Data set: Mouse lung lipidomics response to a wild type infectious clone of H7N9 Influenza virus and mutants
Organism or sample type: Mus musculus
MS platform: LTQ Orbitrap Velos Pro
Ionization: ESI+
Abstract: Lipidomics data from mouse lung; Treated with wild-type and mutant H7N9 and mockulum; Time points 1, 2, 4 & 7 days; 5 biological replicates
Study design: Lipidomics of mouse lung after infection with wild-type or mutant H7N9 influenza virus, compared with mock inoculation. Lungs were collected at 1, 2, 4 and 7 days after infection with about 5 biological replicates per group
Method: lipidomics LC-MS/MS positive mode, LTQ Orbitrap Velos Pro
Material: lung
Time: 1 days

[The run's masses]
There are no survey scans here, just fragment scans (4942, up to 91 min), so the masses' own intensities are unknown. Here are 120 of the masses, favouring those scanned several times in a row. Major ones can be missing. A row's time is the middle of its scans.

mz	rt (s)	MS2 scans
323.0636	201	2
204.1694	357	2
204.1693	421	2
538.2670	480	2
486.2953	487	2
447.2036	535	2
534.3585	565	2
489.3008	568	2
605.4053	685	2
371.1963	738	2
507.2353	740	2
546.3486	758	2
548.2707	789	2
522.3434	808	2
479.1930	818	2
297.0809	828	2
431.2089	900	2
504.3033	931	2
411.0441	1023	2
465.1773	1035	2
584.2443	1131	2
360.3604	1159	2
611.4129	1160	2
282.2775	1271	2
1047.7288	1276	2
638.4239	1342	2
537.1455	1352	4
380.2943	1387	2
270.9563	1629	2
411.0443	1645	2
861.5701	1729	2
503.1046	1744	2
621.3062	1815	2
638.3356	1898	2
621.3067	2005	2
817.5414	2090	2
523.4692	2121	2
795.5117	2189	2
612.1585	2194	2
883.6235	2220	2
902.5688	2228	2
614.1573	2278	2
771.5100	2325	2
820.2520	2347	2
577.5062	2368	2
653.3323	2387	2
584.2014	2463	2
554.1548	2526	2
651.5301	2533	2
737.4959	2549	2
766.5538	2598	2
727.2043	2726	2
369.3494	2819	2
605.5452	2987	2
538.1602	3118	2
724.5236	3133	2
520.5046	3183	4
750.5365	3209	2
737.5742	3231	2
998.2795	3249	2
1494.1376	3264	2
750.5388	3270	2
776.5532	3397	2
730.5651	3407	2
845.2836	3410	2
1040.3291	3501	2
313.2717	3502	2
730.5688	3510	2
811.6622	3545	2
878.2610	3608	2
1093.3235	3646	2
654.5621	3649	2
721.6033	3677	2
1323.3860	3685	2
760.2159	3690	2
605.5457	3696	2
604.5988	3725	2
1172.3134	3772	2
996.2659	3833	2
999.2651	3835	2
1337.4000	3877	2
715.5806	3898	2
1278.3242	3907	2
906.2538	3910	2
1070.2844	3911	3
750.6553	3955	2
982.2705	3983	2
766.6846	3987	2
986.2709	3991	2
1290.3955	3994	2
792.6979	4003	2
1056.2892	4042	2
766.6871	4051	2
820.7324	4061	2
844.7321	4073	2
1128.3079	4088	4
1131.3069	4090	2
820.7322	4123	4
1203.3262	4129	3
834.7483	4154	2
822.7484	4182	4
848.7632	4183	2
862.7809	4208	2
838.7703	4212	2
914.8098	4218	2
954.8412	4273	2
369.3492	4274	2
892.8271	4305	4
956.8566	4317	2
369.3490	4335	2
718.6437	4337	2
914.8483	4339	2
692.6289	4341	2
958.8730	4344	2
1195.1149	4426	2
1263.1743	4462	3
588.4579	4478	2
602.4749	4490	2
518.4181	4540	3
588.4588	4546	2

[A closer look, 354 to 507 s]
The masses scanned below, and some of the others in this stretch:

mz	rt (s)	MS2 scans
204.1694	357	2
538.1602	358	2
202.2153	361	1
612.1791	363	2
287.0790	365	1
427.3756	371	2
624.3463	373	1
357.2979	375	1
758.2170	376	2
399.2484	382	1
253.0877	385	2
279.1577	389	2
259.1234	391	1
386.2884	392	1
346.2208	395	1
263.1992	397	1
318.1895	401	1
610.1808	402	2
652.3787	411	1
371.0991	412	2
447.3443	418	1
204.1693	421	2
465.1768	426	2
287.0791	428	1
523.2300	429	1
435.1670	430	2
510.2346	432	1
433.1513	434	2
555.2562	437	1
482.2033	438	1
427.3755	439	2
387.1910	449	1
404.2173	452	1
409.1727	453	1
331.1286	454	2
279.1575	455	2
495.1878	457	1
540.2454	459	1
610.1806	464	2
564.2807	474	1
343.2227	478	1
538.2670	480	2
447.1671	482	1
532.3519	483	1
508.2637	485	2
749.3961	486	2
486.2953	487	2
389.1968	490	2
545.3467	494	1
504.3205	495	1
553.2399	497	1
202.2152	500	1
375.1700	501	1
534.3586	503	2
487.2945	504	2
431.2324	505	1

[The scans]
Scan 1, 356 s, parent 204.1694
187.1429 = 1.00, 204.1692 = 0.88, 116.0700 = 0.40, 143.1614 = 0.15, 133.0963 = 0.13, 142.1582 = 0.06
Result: The ion is C9H22N3O2+. (p = 0.99).
Possible structures for C9H21N3O2 [M+H]+ (probability):
- 10% methyl N-[3-(4-aminobutylamino)propyl]carbamate, COC(=O)NCCCNCCCCN
- 3% NCCCNCCCCNC(=O)CO (in silico)
- 3% methyl N-[4-(3-aminopropylamino)butyl]carbamate, COC(=O)NCCCCNCCCN (in silico)
- 84% none of these
Peak formulas, by exact mass:
- m/z 116.0700 C5H10NO2+ (C4H12N2 lost)
- m/z 133.0963 C5H13N2O2+ (C4H9N lost)
- m/z 187.1429 C9H19N2O2+ (NH3 lost)
- m/z 204.1692 C9H22N3O2+ (precursor)

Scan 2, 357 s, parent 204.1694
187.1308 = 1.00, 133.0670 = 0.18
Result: The ion is C9H22N3O2+. This scan alone may not settle the call.

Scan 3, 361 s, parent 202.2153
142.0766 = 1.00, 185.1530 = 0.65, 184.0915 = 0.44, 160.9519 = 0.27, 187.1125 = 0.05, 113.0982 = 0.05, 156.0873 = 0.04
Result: Tentative composition C12H28NO+. Much of the strong signal is not assigned to this ion.

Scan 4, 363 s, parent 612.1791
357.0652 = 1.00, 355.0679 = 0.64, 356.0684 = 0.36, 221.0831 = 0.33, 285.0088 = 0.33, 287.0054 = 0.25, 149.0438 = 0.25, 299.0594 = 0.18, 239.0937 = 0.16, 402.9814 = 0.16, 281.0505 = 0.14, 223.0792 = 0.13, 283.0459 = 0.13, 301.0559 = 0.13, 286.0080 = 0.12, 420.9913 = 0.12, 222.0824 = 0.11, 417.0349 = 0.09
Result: Fragments with one fitting formula: 149.0438 C5H9O5+.

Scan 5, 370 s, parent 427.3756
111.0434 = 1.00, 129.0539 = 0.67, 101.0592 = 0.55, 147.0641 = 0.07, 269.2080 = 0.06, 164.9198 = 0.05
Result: Ion C26H51O4+, likely [M+H]+ of C26H50O4; structure open. (p = 0.99). Likely class: Fatty Acyls.
Possible structures for C26H50O4 [M+H]+ (probability):
- 21% bis(8-methylnonyl) hexanedioate, CC(C)CCCCCCCOC(=O)CCCCC(=O)OCCCCCCCC(C)C
- 8% didecyl hexanedioate, CCCCCCCCCCOC(=O)CCCCC(=O)OCCCCCCCCCC
- 3% bis(5-methyl-2-propan-2-ylhexyl) hexanedioate, CC(C)CCC(COC(=O)CCCCC(=O)OCC(CCC(C)C)C(C)C)C(C)C
- 68% none of these
Peak formulas, by exact mass:
- m/z 101.0592 C5H9O2+
- m/z 111.0434 C6H7O2+
- m/z 129.0539 C6H9O3+
- m/z 147.0641 C6H11O4+

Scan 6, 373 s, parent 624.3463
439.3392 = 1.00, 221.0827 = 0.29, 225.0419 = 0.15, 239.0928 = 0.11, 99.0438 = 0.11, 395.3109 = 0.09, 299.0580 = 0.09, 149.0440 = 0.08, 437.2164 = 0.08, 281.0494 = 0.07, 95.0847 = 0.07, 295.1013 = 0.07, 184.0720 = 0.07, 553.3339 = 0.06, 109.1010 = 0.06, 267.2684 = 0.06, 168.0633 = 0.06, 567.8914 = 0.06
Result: Reads as siloxane background ion. (p = 0.95)

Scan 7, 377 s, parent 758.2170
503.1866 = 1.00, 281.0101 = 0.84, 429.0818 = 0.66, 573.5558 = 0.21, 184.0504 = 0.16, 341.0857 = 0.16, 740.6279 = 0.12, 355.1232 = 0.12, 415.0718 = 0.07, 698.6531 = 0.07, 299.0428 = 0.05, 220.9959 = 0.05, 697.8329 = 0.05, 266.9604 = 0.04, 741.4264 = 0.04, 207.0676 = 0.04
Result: Reads as siloxane background ion. This scan alone may not settle the call. (p = 0.93)

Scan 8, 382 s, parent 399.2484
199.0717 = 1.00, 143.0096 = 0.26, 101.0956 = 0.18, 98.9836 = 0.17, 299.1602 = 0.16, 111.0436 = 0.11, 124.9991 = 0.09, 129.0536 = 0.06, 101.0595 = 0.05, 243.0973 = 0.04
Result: C18H39O7P, [M+H]+: Tri(butoxyethyl)phosphate or an isomer (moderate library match). CCCCOCCOP(=O)(OCCOCCCC)OCCOCCCC. (Organic acids and derivatives / Organic phosphoric acids and derivatives).
Peak formulas, by exact mass:
- m/z 124.9991 C2H6O4P+
- m/z 143.0096 C2H8O5P+
- m/z 199.0717 C6H16O5P+
- m/z 243.0973 C8H20O6P+
- m/z 299.1602 C12H28O6P+

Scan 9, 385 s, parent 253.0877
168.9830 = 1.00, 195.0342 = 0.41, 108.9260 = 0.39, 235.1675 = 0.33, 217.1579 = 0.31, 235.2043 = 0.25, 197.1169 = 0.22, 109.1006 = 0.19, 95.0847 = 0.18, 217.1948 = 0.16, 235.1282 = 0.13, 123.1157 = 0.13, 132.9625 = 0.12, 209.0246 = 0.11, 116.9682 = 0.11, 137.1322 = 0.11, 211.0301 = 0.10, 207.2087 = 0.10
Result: Fragments with one fitting formula: 123.1157 C9H15+, 109.1006 C8H13+, 95.0847 C7H11+.

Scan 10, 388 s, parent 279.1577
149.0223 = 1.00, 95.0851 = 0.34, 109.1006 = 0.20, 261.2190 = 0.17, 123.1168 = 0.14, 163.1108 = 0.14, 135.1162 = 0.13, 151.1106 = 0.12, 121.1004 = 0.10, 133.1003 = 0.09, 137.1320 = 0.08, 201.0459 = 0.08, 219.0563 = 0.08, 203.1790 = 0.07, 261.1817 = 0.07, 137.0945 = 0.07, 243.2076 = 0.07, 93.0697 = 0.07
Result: Ion C16H23O4+, likely [M+H]+ of C16H22O4; structure open. (p = 0.91). Likely class: Benzene and substituted derivatives.
Peak formulas, by exact mass:
- m/z 93.0697 C7H9+
- m/z 95.0851 C7H11+
- m/z 109.1006 C8H13+
- m/z 121.1004 C9H13+
- m/z 123.1168 C9H15+
- m/z 133.1003 C10H13+
- m/z 135.1162 C10H15+
- m/z 137.0945 C9H13O+
- m/z 137.1320 C10H17+
- m/z 149.0223 C8H5O3+
- m/z 151.1106 C10H15O+
- m/z 163.1108 C11H15O+

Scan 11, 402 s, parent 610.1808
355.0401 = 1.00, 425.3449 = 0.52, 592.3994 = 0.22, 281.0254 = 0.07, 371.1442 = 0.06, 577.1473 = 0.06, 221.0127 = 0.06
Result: Reads as siloxane background ion. This scan alone may not settle the call. (p = 0.93)

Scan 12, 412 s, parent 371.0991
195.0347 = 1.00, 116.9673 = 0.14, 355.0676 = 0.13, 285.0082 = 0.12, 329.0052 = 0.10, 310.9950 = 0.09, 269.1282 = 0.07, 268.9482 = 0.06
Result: Reads as siloxane background ion. This scan alone may not settle the call. (p = 0.93)

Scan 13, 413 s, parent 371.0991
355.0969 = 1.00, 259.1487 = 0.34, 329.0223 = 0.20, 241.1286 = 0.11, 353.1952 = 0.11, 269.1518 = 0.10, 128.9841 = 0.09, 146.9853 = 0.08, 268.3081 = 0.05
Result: Reads as siloxane background ion. This scan alone may not settle the call. (p = 0.93)

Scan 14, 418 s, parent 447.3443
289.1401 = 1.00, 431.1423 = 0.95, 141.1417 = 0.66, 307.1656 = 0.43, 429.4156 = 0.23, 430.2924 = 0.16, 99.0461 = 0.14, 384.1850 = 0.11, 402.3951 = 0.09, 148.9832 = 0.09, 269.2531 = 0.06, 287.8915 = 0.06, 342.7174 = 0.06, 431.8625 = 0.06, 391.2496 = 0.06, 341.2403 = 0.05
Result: Tentative composition C28H47O4+. This scan alone may not settle the call. Much of the strong signal is not assigned to this ion.

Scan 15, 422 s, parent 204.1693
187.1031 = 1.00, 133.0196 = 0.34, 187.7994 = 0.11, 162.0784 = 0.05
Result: The ion is C9H22N3O2+. This scan alone may not settle the call. Much of the strong signal is not assigned to this ion.

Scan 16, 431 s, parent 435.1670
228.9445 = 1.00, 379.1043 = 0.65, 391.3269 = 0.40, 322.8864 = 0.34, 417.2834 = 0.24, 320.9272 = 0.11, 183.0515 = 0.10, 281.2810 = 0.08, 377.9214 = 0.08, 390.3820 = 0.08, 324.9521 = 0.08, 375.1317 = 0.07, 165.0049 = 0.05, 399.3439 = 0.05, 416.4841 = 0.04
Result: Ion C19H33O7P2+, likely [M+H]+ of C19H32O7P2; structure open. This scan alone may not settle the call. (p = 0.76).
Possible structures for C19H32O7P2 [M+H]+ (probability):
- 13% CC(C)(C)c1ccc(OP2OCC(CO)(COP(O)O)CO2)c(C(C)(C)C)c1 (in silico)
- 87% none of these
Peak formulas, by exact mass:
- m/z 379.1043 C15H25O7P2+ (C4H8 lost)

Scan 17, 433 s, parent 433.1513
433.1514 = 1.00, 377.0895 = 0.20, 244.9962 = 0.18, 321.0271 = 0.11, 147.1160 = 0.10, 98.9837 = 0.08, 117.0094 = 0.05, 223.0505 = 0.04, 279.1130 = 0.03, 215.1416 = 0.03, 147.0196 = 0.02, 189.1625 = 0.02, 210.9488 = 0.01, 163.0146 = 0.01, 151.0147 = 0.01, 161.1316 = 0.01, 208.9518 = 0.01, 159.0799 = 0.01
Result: Neutral losses: C4H8 to 377.0895. Fragments with one fitting formula: 161.1316 C12H17+, 147.1160 C11H15+. Formula candidates: C24H27NaO4P+ 0.10.

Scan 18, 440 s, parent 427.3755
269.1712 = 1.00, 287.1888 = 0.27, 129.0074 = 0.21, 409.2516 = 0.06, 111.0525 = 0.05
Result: The ion is C26H51O4+. This scan alone may not settle the call. Much of the strong signal is not assigned to this ion.

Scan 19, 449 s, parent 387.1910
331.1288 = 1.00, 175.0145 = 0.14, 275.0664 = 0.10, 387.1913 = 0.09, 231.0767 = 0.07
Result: Neutral losses: C4H8 to 331.1288. Formula candidates: C19H32O6P+ 0.21.

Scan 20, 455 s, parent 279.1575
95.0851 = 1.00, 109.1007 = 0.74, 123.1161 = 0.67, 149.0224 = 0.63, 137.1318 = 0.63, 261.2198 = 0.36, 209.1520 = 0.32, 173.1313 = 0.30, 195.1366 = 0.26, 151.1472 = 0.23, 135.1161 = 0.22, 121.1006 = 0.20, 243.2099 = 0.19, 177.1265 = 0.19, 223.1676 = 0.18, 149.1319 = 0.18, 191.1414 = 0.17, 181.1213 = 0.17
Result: Ion C16H23O4+, likely [M+H]+ of C16H22O4; structure open. (p = 0.90).
Peak formulas, by exact mass:
- m/z 95.0851 C7H11+
- m/z 109.1007 C8H13+
- m/z 121.1006 C9H13+
- m/z 123.1161 C9H15+
- m/z 135.1161 C10H15+
- m/z 137.1318 C10H17+
- m/z 149.0224 C8H5O3+
- m/z 149.1319 C11H17+
- m/z 151.1472 C11H19+
- m/z 173.1313 C13H17+
- m/z 177.1265 C12H17O+
- m/z 181.1213 C11H17O2+ (C5H6O2 lost)
- m/z 191.1414 C13H19O+ (C3H4O3 lost)
- m/z 195.1366 C12H19O2+ (C4H4O2 lost)
- m/z 209.1520 C13H21O2+ (C3H2O2 lost)
- m/z 223.1676 C14H23O2+ (C2O2 lost)

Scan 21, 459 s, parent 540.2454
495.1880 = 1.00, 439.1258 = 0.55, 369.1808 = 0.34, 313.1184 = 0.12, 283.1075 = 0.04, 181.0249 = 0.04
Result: Neutral losses: C2H7N to 495.1880. Formula candidates: C23H44NO9P2+ 0.40.

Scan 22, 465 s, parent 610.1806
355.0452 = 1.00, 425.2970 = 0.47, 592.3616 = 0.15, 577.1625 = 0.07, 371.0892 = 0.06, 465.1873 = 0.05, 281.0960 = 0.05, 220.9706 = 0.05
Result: Reads as siloxane background ion. This scan alone may not settle the call. (p = 0.93)

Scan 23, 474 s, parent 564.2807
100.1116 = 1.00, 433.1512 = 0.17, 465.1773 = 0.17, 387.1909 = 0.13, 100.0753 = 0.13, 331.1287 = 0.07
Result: Fragments with one fitting formula: 100.1116 C6H14N+, 100.0753 C5H10NO+. Formula candidates: C26H48NO8P2+ 0.41.

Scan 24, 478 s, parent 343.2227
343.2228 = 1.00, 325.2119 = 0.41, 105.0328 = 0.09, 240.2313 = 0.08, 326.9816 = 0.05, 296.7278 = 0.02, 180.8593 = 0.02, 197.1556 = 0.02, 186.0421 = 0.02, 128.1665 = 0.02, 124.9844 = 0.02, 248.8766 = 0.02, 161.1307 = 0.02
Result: Tentative composition C20H32NaO3+. (p = 0.76).
Peak formulas, by exact mass:
- m/z 105.0328 C7H5O+
- m/z 161.1307 C12H17+
- m/z 325.2119 C20H30NaO2+ (H2O lost)
- m/z 343.2228 C20H32NaO3+ (precursor)

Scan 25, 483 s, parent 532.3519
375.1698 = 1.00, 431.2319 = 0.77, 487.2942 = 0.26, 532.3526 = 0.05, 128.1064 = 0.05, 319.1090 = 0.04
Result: Neutral losses: C2H7N to 487.2942. Formula candidates: C31H51NO4P+ 0.74. The first would be C31H50NO4P as [M+H]+. Assuming C31H51NO4P+: assigned product ions: 487.2942 C29H44O4P+, 431.2319 C25H36O4P+, 375.1698 C21H28O4P+, 319.1090 C17H20O4P+, 128.1064 C7H14NO+.

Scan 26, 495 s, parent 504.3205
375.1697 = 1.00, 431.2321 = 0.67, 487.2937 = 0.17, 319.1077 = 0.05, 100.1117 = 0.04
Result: Tentative composition C29H47NO4P+. (p = 0.59).
Possible structures for C29H43O4P [M+NH4]+ (probability):
- 29% CC(C)(C)c1cc2c(c(C(C)(C)C)c1)OP(=O)(O)Oc1c(cc(C(C)(C)C)cc1C(C)(C)C)C2
- 71% none of these
Peak formulas, by exact mass:
- m/z 319.1077 C17H20O4P+
- m/z 375.1697 C21H28O4P+
- m/z 431.2321 C25H36O4P+ (C4H11N lost)
- m/z 487.2937 C29H44O4P+ (NH3 lost)

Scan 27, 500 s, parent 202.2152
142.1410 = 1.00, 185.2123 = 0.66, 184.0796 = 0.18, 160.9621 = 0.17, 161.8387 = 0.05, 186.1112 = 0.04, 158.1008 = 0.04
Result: Tentative composition C12H28NO+. Much of the strong signal is not assigned to this ion.

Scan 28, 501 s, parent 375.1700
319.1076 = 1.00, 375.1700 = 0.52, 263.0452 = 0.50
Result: Tentative composition C21H28O4P+. (p = 0.58).
Peak formulas, by exact mass:
- m/z 263.0452 C13H12O4P+
- m/z 319.1076 C17H20O4P+ (C4H8 lost)
- m/z 375.1700 C21H28O4P+ (precursor)

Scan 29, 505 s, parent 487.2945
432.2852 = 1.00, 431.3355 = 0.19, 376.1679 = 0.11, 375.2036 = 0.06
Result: The ion is C29H44O4P+. This scan alone may not settle the call. Much of the strong signal is not assigned to this ion.

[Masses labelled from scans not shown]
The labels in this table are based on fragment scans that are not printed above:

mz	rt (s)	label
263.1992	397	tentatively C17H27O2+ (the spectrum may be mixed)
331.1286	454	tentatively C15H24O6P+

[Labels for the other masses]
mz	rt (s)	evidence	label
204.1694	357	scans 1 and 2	C9H22N3O2+
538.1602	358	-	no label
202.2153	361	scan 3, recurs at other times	tentatively C12H28NO+ (the spectrum may be mixed) (perhaps background, or a peak's tail)
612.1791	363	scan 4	no label
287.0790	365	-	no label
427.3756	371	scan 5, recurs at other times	probably C26H50O4 [M+H]+ (perhaps background, or a peak's tail)
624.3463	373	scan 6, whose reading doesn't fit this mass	no label
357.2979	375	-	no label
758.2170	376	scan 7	probably a siloxane background ion
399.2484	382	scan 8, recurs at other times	tentatively Tri(butoxyethyl)phosphate or an isomer, C18H39O7P [M+H]+, usually a lab contaminant (perhaps background, or a peak's tail)
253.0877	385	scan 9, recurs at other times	no label (perhaps background, or a peak's tail)
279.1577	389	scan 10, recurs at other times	probably C16H22O4 [M+H]+ (perhaps background, or a peak's tail)
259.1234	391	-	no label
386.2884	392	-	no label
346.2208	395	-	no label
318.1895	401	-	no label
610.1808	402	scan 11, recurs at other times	probably a siloxane background ion (perhaps background, or a peak's tail)
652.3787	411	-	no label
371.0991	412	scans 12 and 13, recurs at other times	probably a siloxane background ion (perhaps background, or a peak's tail)
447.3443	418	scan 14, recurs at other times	tentatively C28H47O4+ (the spectrum may be mixed) (perhaps background, or a peak's tail)
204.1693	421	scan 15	probably C9H22N3O2+ (the spectrum may be mixed)
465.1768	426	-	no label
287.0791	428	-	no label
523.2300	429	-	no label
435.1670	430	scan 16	probably C19H32O7P2 [M+H]+
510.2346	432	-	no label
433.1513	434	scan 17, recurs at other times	no label (perhaps background, or a peak's tail)
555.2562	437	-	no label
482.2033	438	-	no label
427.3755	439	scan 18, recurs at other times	probably C26H51O4+ (the spectrum may be mixed) (perhaps background, or a peak's tail)
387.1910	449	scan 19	no label
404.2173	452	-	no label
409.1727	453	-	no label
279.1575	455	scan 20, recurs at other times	probably C16H22O4 [M+H]+ (perhaps background, or a peak's tail)
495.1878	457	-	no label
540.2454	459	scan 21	no label
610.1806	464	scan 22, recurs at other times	probably a siloxane background ion (perhaps background, or a peak's tail)
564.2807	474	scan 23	no label
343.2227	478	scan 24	tentatively C20H32NaO3+
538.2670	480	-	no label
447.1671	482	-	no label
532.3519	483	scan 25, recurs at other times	no label (perhaps background, or a peak's tail)
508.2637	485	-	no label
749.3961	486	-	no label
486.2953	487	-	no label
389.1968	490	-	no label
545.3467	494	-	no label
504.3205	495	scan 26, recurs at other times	tentatively C29H47NO4P+ (perhaps background, or a peak's tail)
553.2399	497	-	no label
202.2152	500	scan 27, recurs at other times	tentatively C12H28NO+ (the spectrum may be mixed) (perhaps background, or a peak's tail)
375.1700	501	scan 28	tentatively C21H28O4P+
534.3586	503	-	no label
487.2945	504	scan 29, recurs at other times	probably C29H44O4P+ (the spectrum may be mixed) (perhaps background, or a peak's tail)
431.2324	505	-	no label